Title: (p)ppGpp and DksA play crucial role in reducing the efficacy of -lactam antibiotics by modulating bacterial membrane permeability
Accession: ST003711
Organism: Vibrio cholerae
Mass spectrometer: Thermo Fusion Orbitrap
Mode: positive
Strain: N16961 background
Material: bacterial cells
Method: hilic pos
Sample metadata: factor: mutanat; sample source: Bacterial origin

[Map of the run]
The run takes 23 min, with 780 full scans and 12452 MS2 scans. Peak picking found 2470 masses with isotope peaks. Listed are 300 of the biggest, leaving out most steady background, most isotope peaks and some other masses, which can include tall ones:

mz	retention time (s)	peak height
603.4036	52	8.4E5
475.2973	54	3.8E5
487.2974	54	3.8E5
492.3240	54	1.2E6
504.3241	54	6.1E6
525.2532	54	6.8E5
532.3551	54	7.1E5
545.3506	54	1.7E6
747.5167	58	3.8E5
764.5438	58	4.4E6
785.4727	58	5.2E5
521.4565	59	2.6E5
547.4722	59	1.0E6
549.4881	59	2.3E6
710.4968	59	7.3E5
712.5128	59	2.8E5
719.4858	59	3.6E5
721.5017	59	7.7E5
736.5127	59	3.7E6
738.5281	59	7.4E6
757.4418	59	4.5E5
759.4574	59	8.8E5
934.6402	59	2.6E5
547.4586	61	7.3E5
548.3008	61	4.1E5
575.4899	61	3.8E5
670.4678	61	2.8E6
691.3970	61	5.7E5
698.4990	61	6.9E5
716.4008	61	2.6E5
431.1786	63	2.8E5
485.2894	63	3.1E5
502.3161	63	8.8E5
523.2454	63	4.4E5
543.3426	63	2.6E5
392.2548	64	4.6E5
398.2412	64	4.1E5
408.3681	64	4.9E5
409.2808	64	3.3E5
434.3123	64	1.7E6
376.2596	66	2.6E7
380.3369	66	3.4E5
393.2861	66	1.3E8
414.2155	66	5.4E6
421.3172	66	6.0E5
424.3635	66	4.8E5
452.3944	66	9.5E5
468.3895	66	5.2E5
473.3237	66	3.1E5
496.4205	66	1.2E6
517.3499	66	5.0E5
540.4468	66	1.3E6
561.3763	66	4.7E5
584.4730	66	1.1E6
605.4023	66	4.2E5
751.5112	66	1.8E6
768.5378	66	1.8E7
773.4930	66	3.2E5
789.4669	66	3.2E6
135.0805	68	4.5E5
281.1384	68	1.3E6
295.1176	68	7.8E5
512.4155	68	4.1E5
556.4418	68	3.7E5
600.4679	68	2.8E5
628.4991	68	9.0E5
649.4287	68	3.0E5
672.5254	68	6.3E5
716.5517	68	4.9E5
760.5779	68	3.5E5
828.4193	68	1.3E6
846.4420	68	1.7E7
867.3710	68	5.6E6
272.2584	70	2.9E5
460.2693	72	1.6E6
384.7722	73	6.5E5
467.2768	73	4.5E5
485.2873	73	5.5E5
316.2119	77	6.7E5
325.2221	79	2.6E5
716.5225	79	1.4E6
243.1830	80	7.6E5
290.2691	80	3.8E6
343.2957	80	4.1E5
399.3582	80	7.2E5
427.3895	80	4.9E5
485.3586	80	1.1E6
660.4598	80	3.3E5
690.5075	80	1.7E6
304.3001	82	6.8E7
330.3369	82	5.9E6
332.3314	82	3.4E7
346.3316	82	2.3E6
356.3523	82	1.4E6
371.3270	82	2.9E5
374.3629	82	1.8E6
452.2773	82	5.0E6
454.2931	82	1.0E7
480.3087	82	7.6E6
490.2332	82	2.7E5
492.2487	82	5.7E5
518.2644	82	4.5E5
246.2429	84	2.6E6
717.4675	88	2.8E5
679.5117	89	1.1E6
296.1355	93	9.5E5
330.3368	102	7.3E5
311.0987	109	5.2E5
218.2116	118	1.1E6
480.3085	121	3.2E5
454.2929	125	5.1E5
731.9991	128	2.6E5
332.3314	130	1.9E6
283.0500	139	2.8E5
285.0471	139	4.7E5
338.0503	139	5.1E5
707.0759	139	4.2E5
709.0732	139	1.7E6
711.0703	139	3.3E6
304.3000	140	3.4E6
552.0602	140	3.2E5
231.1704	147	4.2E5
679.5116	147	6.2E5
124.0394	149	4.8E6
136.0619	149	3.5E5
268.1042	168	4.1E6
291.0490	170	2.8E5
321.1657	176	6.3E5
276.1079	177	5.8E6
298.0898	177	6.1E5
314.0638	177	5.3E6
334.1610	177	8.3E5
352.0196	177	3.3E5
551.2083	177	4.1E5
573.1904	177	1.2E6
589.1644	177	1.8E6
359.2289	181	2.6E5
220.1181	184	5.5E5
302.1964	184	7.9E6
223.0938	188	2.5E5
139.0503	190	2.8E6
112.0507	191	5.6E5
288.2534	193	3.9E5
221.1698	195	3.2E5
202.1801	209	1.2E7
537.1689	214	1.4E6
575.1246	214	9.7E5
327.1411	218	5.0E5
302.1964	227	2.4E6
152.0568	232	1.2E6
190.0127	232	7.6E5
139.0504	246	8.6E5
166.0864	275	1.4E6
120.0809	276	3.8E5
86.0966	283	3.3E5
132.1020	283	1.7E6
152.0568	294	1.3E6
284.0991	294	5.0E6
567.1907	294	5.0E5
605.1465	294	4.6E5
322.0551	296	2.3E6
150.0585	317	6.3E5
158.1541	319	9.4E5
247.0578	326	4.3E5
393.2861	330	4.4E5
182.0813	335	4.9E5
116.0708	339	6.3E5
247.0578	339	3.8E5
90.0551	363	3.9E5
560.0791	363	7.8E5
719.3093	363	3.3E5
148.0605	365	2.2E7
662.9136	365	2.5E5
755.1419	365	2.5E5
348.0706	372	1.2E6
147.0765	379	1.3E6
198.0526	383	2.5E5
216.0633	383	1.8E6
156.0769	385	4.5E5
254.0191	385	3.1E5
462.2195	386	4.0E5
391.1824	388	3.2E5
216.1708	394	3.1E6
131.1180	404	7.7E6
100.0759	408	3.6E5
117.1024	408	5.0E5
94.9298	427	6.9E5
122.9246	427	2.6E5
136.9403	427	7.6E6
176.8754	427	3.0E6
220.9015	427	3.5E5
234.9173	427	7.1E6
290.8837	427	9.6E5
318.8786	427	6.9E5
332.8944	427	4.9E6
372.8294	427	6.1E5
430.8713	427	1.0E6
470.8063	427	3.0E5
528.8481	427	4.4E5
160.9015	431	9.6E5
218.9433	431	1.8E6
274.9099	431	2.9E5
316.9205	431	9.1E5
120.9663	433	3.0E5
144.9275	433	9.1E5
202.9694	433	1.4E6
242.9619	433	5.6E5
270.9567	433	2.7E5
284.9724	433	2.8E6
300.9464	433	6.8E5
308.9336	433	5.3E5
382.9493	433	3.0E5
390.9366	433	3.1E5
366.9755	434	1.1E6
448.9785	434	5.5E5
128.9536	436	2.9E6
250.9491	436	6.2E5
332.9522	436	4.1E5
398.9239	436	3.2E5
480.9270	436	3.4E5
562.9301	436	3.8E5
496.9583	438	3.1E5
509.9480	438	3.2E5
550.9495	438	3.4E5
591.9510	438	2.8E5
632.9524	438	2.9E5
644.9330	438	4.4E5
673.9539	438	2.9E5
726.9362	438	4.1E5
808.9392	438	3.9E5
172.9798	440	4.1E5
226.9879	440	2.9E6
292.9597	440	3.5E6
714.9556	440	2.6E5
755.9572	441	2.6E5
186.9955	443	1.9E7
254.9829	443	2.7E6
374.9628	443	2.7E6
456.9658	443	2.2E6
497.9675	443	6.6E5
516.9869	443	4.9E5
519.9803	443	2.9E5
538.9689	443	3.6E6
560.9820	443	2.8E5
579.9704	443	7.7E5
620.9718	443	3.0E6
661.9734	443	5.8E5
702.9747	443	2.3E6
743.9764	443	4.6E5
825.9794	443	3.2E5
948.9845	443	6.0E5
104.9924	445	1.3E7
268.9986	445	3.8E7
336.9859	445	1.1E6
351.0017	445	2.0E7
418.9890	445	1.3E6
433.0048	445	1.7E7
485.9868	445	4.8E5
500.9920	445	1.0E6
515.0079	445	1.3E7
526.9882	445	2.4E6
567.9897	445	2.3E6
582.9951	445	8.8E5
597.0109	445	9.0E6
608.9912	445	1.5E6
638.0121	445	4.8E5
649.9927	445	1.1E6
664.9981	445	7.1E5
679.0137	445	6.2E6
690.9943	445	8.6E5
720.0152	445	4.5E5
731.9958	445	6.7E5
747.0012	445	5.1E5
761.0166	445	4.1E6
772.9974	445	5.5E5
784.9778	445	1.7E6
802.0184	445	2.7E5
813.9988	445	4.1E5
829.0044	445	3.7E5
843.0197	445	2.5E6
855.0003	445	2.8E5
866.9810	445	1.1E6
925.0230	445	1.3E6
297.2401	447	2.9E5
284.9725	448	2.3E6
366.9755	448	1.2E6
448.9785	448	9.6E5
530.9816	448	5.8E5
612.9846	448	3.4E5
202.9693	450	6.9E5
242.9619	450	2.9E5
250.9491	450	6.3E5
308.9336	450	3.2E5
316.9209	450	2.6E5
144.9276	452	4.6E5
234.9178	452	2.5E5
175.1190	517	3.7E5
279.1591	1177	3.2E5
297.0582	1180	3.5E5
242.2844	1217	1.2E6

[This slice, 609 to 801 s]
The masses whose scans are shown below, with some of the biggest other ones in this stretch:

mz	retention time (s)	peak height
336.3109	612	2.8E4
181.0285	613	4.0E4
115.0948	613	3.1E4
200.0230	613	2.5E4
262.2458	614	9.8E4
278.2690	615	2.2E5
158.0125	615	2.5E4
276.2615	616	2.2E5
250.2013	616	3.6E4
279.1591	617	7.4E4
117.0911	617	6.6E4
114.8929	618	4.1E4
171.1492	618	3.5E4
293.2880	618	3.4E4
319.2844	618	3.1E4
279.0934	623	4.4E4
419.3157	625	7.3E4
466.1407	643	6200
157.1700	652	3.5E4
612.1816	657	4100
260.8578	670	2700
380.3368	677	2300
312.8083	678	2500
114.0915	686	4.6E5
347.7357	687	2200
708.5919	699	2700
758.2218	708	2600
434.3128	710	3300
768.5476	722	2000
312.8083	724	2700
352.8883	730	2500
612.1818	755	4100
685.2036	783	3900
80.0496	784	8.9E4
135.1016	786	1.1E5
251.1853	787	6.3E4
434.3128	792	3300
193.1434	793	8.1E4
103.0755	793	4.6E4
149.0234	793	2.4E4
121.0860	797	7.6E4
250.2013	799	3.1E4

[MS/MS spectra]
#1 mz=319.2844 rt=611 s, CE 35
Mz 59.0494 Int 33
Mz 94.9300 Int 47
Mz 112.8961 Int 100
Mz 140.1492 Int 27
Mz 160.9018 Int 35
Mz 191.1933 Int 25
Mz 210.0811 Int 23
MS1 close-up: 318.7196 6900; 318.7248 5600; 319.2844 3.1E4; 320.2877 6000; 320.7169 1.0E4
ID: Best ion formula, uncertain: C18H39O4+. Another ion of the same compound would help confirm this. Some main peaks are unassigned, so the spectrum may be mixed.

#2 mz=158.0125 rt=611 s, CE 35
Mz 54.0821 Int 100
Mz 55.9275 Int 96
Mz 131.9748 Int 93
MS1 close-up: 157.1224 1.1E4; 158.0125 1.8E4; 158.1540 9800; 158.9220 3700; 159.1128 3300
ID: Likely inorganic or metal-containing ion. This scan alone may not settle the call. Estimated probability 0.78.

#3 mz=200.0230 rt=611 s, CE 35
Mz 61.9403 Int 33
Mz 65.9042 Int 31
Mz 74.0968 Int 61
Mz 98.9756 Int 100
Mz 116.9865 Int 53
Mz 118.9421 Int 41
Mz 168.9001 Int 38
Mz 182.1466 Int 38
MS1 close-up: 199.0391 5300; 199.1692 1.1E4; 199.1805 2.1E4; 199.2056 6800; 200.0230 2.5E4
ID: Likely inorganic or metal-containing ion. Estimated probability 0.65.

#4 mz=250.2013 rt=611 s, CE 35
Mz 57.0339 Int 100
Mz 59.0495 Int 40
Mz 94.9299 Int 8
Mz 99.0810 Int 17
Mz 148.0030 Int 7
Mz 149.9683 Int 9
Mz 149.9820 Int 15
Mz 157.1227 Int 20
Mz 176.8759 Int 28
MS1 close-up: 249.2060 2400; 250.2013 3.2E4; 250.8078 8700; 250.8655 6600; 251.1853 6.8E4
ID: Best ion formula, uncertain: C12H28NO4+. Estimated probability 0.67.
Fragment ions:
57.0339: C3H5O+
59.0495: C3H7O+ loss of C9H21NO3
99.0810: C6H11O+
157.1227: C9H17O2+
Candidates for C12H24O4 [M+NH4]+, with the chance of each:
31% C=CCOCC(C)OCC(C)OCC(C)O
5% 2-[2-(2-prop-2-enoxypropoxy)propoxy]propan-1-ol, C=CCOC(C)COC(C)COC(C)CO
64% other

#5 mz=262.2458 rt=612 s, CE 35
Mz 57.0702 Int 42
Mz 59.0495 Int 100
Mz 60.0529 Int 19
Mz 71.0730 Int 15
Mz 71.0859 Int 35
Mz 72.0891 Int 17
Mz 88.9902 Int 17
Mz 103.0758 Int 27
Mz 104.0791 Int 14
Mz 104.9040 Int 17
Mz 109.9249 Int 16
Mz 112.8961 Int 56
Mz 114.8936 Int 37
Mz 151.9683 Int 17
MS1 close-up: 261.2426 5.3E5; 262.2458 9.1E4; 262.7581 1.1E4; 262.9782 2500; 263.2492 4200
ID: Ion formula C15H33O3+; adduct and structure open. What was isolated is the M+1 isotope of that ion.

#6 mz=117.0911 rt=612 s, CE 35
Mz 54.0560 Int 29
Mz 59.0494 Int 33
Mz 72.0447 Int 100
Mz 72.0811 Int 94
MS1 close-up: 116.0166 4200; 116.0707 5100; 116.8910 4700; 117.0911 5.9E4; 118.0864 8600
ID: Ion C6H13O2+, likely [M+H]+ of C6H12O2; structure open. Some main peaks are unassigned, so the spectrum may be mixed.

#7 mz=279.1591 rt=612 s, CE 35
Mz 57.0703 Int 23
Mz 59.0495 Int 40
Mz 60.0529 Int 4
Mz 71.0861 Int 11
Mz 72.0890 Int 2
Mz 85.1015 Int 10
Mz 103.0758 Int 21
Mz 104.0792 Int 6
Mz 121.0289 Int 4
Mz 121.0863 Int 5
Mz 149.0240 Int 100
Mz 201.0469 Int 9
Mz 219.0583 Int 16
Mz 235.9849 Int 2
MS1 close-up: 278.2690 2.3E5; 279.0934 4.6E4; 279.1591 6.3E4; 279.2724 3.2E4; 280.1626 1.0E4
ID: Tentatively Dibutyl phthalate, CCCCOC(=O)c1ccccc1C(=O)OCCCC or a related isomer (C16H22O4, [M+H]+). Estimated probability 0.50. The spectrum may be mixed.
Fragment ions:
57.0703: C4H9+
59.0495: C3H7O+
71.0861: C5H11+
85.1015: C6H13+ loss of C10H10O4
103.0758: C5H11O2+ loss of C11H12O2
121.0289: C7H5O2+ loss of C9H18O2
121.0863: C5H13O3+ loss of C11H10O
149.0240: C8H5O3+ loss of C8H18O

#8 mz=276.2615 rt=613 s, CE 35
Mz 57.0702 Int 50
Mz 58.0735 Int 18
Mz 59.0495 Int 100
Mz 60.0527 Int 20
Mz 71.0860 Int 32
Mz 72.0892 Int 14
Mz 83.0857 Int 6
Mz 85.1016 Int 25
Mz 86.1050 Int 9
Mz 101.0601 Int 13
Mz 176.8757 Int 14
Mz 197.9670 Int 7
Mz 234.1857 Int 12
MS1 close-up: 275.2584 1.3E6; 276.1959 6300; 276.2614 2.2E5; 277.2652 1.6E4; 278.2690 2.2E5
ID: Ion C16H35O3+, likely [M+H]+ of C16H34O3; structure open. What was isolated is the M+1 isotope of that ion. Estimated probability 0.92.

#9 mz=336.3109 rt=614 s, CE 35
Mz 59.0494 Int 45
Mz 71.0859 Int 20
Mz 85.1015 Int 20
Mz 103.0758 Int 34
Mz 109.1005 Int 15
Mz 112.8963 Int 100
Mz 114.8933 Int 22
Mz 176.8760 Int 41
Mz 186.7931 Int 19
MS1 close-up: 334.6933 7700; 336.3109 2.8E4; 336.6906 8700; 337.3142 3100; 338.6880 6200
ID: Best ion formula, uncertain: C18H42NO4+. Some main peaks are unassigned, so the spectrum may be mixed.

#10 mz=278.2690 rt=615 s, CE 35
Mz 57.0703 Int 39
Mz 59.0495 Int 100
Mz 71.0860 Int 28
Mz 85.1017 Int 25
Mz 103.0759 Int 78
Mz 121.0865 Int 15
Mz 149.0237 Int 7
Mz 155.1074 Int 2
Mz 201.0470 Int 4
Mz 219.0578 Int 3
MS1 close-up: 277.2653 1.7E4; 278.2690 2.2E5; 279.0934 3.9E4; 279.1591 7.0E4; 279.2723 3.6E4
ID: Tentatively 1-[2-(2-methoxyethoxy)ethoxy]decane, CCCCCCCCCCOCCOCCOC or a related isomer (C15H32O3, [M+NH4]+). Estimated probability 0.52. Class: Organooxygen compounds.
Fragment ions:
57.0703: C4H9+
59.0495: C3H7O+
71.0860: C5H11+
85.1017: C6H13+
103.0759: C5H11O2+
121.0865: C5H13O3+ loss of C10H23N

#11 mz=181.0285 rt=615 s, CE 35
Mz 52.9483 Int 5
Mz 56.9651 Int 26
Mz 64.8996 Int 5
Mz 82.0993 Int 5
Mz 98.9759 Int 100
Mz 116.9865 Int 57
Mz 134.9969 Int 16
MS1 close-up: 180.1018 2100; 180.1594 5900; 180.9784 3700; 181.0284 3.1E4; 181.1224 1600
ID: Likely inorganic or metal-containing ion. Estimated probability 0.80.

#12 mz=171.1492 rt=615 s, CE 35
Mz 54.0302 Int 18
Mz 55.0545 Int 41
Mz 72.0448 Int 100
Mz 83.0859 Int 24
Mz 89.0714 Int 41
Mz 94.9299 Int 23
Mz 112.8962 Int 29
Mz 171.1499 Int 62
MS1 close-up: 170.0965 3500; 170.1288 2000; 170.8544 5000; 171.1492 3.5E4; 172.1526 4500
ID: Tentatively 3-Cyclohexyl-1,1-dimethylurea, CN(C)C(=O)NC1CCCCC1 (C9H18N2O, [M+H]+). Estimated probability 0.60.
Fragment ions:
55.0545: C4H7+ loss of C5H12N2O
72.0448: C3H6NO+ loss of C6H13N
83.0859: C6H11+ loss of C3H8N2O
89.0714: C3H9N2O+ loss of C6H10
171.1499: precursor
Candidates for C9H18N2O [M+H]+, with the chance of each:
60% 3-Cyclohexyl-1,1-dimethylurea, CN(C)C(=O)NC1CCCCC1
5% N,N,4,4,6-pentamethyl-5,6-dihydro-1,3-oxazin-2-amine, CC1CC(C)(C)N=C(N(C)C)O1
35% other

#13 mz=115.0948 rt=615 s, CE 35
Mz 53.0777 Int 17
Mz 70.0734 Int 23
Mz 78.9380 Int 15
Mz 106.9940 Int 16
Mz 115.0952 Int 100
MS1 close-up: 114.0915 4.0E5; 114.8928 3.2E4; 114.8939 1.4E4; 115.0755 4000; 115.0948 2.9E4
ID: Ion formula C6H12NO+; adduct and structure open. What was isolated is the M+1 isotope of that ion. The spectrum may be mixed.

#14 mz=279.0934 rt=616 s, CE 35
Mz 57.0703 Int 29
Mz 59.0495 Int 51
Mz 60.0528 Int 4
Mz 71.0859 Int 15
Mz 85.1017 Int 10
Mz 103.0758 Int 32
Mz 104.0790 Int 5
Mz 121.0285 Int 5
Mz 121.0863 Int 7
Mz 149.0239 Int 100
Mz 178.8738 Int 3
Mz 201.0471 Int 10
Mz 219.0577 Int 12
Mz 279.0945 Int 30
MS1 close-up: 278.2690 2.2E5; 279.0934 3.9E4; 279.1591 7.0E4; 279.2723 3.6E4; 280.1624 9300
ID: Best ion formula, uncertain: C18H16OP+. Some main peaks are unassigned, so the spectrum may be mixed. The spectrum may be mixed.

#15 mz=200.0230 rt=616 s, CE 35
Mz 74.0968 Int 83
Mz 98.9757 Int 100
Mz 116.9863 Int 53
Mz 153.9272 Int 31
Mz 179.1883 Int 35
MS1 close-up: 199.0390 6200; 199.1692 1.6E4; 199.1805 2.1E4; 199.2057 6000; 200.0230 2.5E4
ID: Likely inorganic or metal-containing ion. Estimated probability 0.65.

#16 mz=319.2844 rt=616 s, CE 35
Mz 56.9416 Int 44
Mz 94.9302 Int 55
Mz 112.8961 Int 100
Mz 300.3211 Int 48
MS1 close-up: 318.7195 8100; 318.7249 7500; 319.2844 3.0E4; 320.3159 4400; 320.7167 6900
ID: Best ion formula, uncertain: C18H39O4+. Another ion of the same compound would help confirm this. Some main peaks are unassigned, so the spectrum may be mixed.

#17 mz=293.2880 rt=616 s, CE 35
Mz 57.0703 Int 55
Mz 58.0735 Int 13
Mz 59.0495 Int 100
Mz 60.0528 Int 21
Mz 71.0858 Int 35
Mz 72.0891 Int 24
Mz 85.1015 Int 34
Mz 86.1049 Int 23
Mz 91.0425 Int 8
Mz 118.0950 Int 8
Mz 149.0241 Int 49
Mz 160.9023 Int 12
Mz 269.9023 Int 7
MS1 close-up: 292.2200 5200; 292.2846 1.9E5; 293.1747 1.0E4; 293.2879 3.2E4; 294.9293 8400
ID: Ion C16H38NO3+, likely [M+NH4]+ of C16H34O3; structure open. What was isolated is the M+1 isotope of that ion. Estimated probability 0.89.

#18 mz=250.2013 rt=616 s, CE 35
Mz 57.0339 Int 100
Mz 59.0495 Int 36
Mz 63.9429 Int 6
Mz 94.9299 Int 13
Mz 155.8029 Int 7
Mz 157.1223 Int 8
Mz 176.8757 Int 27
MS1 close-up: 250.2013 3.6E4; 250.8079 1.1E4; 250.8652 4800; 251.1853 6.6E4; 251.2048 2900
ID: Best ion formula, uncertain: C12H28NO4+. Estimated probability 0.67.
Fragment ions:
57.0339: C3H5O+
59.0495: C3H7O+ loss of C9H21NO3
157.1223: C9H17O2+
Candidates for C12H24O4 [M+NH4]+, with the chance of each:
31% C=CCOCC(C)OCC(C)OCC(C)O
5% 2-[2-(2-prop-2-enoxypropoxy)propoxy]propan-1-ol, C=CCOC(C)COC(C)COC(C)CO
64% other

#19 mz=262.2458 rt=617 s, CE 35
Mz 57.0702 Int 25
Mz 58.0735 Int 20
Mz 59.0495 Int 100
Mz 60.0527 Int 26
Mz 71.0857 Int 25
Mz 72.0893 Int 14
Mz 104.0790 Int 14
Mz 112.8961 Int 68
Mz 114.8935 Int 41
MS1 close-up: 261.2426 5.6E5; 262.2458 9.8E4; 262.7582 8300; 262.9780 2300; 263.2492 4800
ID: Ion formula C15H33O3+; adduct and structure open. What was isolated is the M+1 isotope of that ion.

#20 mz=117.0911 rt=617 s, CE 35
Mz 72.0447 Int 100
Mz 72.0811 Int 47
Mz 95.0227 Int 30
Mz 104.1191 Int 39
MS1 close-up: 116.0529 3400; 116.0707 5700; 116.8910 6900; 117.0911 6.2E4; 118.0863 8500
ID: Ion C6H13O2+, likely [M+H]+ of C6H12O2; structure open. Some main peaks are unassigned, so the spectrum may be mixed.

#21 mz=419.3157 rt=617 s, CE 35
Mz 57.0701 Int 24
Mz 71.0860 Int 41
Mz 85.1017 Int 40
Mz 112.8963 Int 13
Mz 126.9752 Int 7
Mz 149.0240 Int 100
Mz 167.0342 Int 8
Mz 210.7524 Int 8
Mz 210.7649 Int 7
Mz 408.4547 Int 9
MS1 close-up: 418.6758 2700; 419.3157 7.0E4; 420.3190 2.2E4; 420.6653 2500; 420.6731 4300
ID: Tentative formulas, best first: C26H43O4+, score 0.87. Assuming C26H43O4+: assigned product ions: 167.0342 C8H7O4+, 149.0240 C8H5O3+, 85.1017 C6H13+, 71.0860 C5H11+, 57.0701 C4H9+. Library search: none.

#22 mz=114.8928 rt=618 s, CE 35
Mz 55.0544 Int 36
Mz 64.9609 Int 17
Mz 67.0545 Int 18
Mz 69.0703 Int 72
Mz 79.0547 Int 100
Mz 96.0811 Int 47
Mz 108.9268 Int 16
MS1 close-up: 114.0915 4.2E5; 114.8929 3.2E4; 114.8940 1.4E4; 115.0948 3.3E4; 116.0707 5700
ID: Formula: undetermined. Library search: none. The spectrum may be mixed.

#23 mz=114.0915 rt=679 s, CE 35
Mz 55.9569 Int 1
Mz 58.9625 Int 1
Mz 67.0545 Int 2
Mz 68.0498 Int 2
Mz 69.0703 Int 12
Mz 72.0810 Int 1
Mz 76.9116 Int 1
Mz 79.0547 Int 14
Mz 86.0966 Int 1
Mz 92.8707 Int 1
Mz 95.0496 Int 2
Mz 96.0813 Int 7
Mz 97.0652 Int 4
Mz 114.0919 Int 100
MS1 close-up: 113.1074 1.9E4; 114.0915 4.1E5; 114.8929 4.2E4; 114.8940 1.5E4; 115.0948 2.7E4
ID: [M+H]+ of C6H11NO, probably Caprolactam, OC1=NCCCCC1. Estimated probability 0.70.
Fragment ions:
67.0545: C5H7+ loss of CH5NO
68.0498: C4H6N+ loss of C2H6O
69.0703: C5H9+ loss of CH3NO
72.0810: C4H10N+ loss of C2H2O
79.0547: C6H7+ loss of H2O + NH3
86.0966: C5H12N+ loss of CO
96.0813: C6H10N+ loss of H2O
97.0652: C6H9O+ loss of NH3
114.0919: precursor
Candidates for C6H11NO [M+H]+, with the chance of each:
70% Caprolactam, OC1=NCCCCC1
7% Cyclohexanone oxime, ON=C1CCCCC1
23% other

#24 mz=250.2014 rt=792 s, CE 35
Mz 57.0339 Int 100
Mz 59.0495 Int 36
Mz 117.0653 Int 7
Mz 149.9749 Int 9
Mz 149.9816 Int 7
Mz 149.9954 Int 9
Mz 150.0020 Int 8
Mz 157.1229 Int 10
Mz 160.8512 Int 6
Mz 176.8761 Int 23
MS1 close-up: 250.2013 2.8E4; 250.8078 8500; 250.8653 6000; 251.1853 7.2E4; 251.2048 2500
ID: Ion C12H28NO4+, likely [M+NH4]+ of C12H24O4; structure open. This scan alone may not settle the call. Estimated probability 0.76.
Fragment ions:
57.0339: C3H5O+
59.0495: C3H7O+ loss of C9H21NO3
157.1229: C9H17O2+
Candidates for C12H24O4 [M+NH4]+, with the chance of each:
31% C=CCOCC(C)OCC(C)OCC(C)O
7% 2-[2-(2-prop-2-enoxypropoxy)propoxy]propan-1-ol, C=CCOC(C)COC(C)COC(C)CO
62% other

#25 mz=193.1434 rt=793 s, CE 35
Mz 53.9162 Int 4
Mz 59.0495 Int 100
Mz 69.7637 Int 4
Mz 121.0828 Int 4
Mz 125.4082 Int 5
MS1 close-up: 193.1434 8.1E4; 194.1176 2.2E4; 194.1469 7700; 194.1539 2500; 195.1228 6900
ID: Ion formula C9H21O4+; adduct and structure open. Estimated probability 0.97.
Fragment ions:
59.0495: C3H7O+ loss of C6H14O3
Candidates for C9H20O4 [M+H]+, with the chance of each:
7% CC(O)CCOCCOCCCO (in silico)
3% CC(CO)OCCCOCCCO (in silico)
90% other

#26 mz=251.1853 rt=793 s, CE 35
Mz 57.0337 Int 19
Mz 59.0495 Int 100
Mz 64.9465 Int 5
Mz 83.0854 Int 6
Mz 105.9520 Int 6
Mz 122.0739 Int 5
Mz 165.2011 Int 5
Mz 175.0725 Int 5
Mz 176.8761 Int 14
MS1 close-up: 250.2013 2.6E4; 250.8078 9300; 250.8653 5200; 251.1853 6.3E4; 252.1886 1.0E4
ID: Tentatively Tetrapropylene glycol, CC(O)COC(C)COC(C)COC(C)CO (C12H26O5, [M+H]+). Estimated probability 0.52. Class: Organooxygen compounds.
Fragment ions:
57.0337: C3H5O+
59.0495: C3H7O+ loss of C9H20O4
83.0854: C6H11+
Candidates for C12H26O5 [M+H]+, with the chance of each:
52% Tetrapropylene glycol, CC(O)COC(C)COC(C)COC(C)CO
6% CC(O)COC(C)COCC(C)OCC(C)O
5% 1-[2-[2-(2-hydroxypropoxy)propoxy]propoxy]propan-2-ol, CC(O)COCC(C)OCC(C)OCC(C)O
5% CC(O)COCC(C)OC(C)COCC(C)O
5% 3-[3-[3-(3-hydroxypropoxy)propoxy]propoxy]propan-1-ol, OCCCOCCCOCCCOCCCO
27% other

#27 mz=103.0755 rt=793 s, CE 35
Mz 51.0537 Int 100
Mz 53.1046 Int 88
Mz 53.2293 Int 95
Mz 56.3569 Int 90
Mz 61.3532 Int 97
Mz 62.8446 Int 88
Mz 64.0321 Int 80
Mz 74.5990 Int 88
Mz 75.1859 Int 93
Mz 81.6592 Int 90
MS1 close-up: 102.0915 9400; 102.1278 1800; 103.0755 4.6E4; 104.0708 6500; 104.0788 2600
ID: Ion formula C5H11O2+; adduct and structure open. This scan alone may not settle the call. Some main peaks are unassigned, so the spectrum may be mixed.

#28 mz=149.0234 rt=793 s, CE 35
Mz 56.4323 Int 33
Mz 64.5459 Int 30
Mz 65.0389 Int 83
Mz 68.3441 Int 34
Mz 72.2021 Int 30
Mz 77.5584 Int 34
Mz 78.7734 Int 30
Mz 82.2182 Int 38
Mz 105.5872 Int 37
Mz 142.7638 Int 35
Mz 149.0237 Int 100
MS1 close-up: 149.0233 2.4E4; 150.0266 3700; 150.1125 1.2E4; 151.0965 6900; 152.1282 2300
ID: Ion formula C8H5O3+; adduct and structure open. This scan alone may not settle the call. Some main peaks are unassigned, so the spectrum may be mixed.

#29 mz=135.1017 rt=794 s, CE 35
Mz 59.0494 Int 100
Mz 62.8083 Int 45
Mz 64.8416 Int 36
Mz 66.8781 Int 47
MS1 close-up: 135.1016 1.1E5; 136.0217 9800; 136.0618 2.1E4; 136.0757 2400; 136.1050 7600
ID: Ion formula C6H15O3+; adduct and structure open. This scan alone may not settle the call. Some main peaks are unassigned, so the spectrum may be mixed.

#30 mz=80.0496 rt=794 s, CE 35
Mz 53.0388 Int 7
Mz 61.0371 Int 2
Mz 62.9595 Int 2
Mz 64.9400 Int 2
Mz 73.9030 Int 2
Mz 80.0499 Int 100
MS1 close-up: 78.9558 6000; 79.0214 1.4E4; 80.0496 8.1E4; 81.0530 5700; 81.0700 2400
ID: Ion formula C5H6N+; adduct and structure open.

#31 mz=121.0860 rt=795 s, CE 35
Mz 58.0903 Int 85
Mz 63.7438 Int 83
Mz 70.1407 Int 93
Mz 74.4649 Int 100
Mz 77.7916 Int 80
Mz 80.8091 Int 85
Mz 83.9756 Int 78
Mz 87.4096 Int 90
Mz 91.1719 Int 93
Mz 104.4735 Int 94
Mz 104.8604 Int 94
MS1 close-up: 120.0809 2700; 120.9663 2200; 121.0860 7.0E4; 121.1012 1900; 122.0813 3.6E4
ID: Ion C5H13O3+, likely [M+H]+ of C5H12O3; structure open. Some main peaks are unassigned, so the spectrum may be mixed.

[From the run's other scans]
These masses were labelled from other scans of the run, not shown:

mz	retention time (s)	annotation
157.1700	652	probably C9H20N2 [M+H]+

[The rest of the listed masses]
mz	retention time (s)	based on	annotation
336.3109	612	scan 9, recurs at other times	tentatively C18H42NO4+ (the spectrum may be mixed) (perhaps background, or a peak's tail)
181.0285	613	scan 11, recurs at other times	probably an inorganic or metal-containing ion (perhaps background, or a peak's tail)
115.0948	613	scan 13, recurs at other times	perhaps an isotope peak of C6H12NO+ (perhaps background, or a peak's tail)
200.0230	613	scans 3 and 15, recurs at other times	probably an inorganic or metal-containing ion (perhaps background, or a peak's tail)
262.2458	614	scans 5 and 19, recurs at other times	perhaps an isotope peak of C15H33O3+ (perhaps background, or a peak's tail)
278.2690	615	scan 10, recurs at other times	tentatively 1-[2-(2-methoxyethoxy)ethoxy]decane or an isomer, C15H32O3 [M+NH4]+, usually a lab contaminant (perhaps background, or a peak's tail)
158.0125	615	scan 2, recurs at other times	probably an inorganic or metal-containing ion (perhaps background, or a peak's tail)
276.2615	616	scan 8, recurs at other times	perhaps an isotope peak of C16H35O3+ (perhaps background, or a peak's tail)
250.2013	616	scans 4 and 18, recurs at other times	tentatively C12H28NO4+ (perhaps background, or a peak's tail)
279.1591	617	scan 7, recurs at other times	tentatively Dibutyl phthalate or an isomer, C16H22O4 [M+H]+ (the spectrum may be mixed), usually a lab contaminant (perhaps background, or a peak's tail)
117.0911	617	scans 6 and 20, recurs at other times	probably C6H12O2 [M+H]+ (the spectrum may be mixed) (perhaps background, or a peak's tail)
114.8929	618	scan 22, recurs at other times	unknown (perhaps background, or a peak's tail)
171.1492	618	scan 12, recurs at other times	tentatively 3-Cyclohexyl-1,1-dimethylurea, C9H18N2O [M+H]+ (perhaps background, or a peak's tail)
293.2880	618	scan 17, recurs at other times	perhaps an isotope peak of C16H38NO3+ (perhaps background, or a peak's tail)
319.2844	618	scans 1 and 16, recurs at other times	tentatively C18H39O4+ (the spectrum may be mixed) (perhaps background, or a peak's tail)
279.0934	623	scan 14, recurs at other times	tentatively C18H16OP+ (the spectrum may be mixed) (perhaps background, or a peak's tail)
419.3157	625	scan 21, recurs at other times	unknown (perhaps background, or a peak's tail)
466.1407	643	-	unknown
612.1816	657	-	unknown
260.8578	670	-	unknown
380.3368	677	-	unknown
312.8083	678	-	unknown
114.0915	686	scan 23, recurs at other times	likely Caprolactam, C6H11NO [M+H]+, usually a lab contaminant (perhaps background, or a peak's tail)
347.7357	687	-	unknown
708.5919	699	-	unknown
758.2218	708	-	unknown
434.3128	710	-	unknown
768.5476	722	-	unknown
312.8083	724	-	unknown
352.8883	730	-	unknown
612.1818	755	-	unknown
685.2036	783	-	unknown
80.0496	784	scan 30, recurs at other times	probably C5H6N+ (perhaps background, or a peak's tail)
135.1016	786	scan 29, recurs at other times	probably C6H15O3+ (the spectrum may be mixed) (perhaps background, or a peak's tail)
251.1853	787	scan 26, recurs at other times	tentatively Tetrapropylene glycol, C12H26O5 [M+H]+, usually a lab contaminant (perhaps background, or a peak's tail)
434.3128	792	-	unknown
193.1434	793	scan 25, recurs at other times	C9H21O4+ (perhaps background, or a peak's tail)
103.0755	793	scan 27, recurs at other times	probably C5H11O2+ (the spectrum may be mixed) (perhaps background, or a peak's tail)
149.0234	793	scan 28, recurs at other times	probably C8H5O3+ (the spectrum may be mixed) (perhaps background, or a peak's tail)
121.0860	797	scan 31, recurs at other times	probably C5H12O3 [M+H]+ (the spectrum may be mixed) (perhaps background, or a peak's tail)
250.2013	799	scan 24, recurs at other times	probably C12H24O4 [M+NH4]+ (perhaps background, or a peak's tail)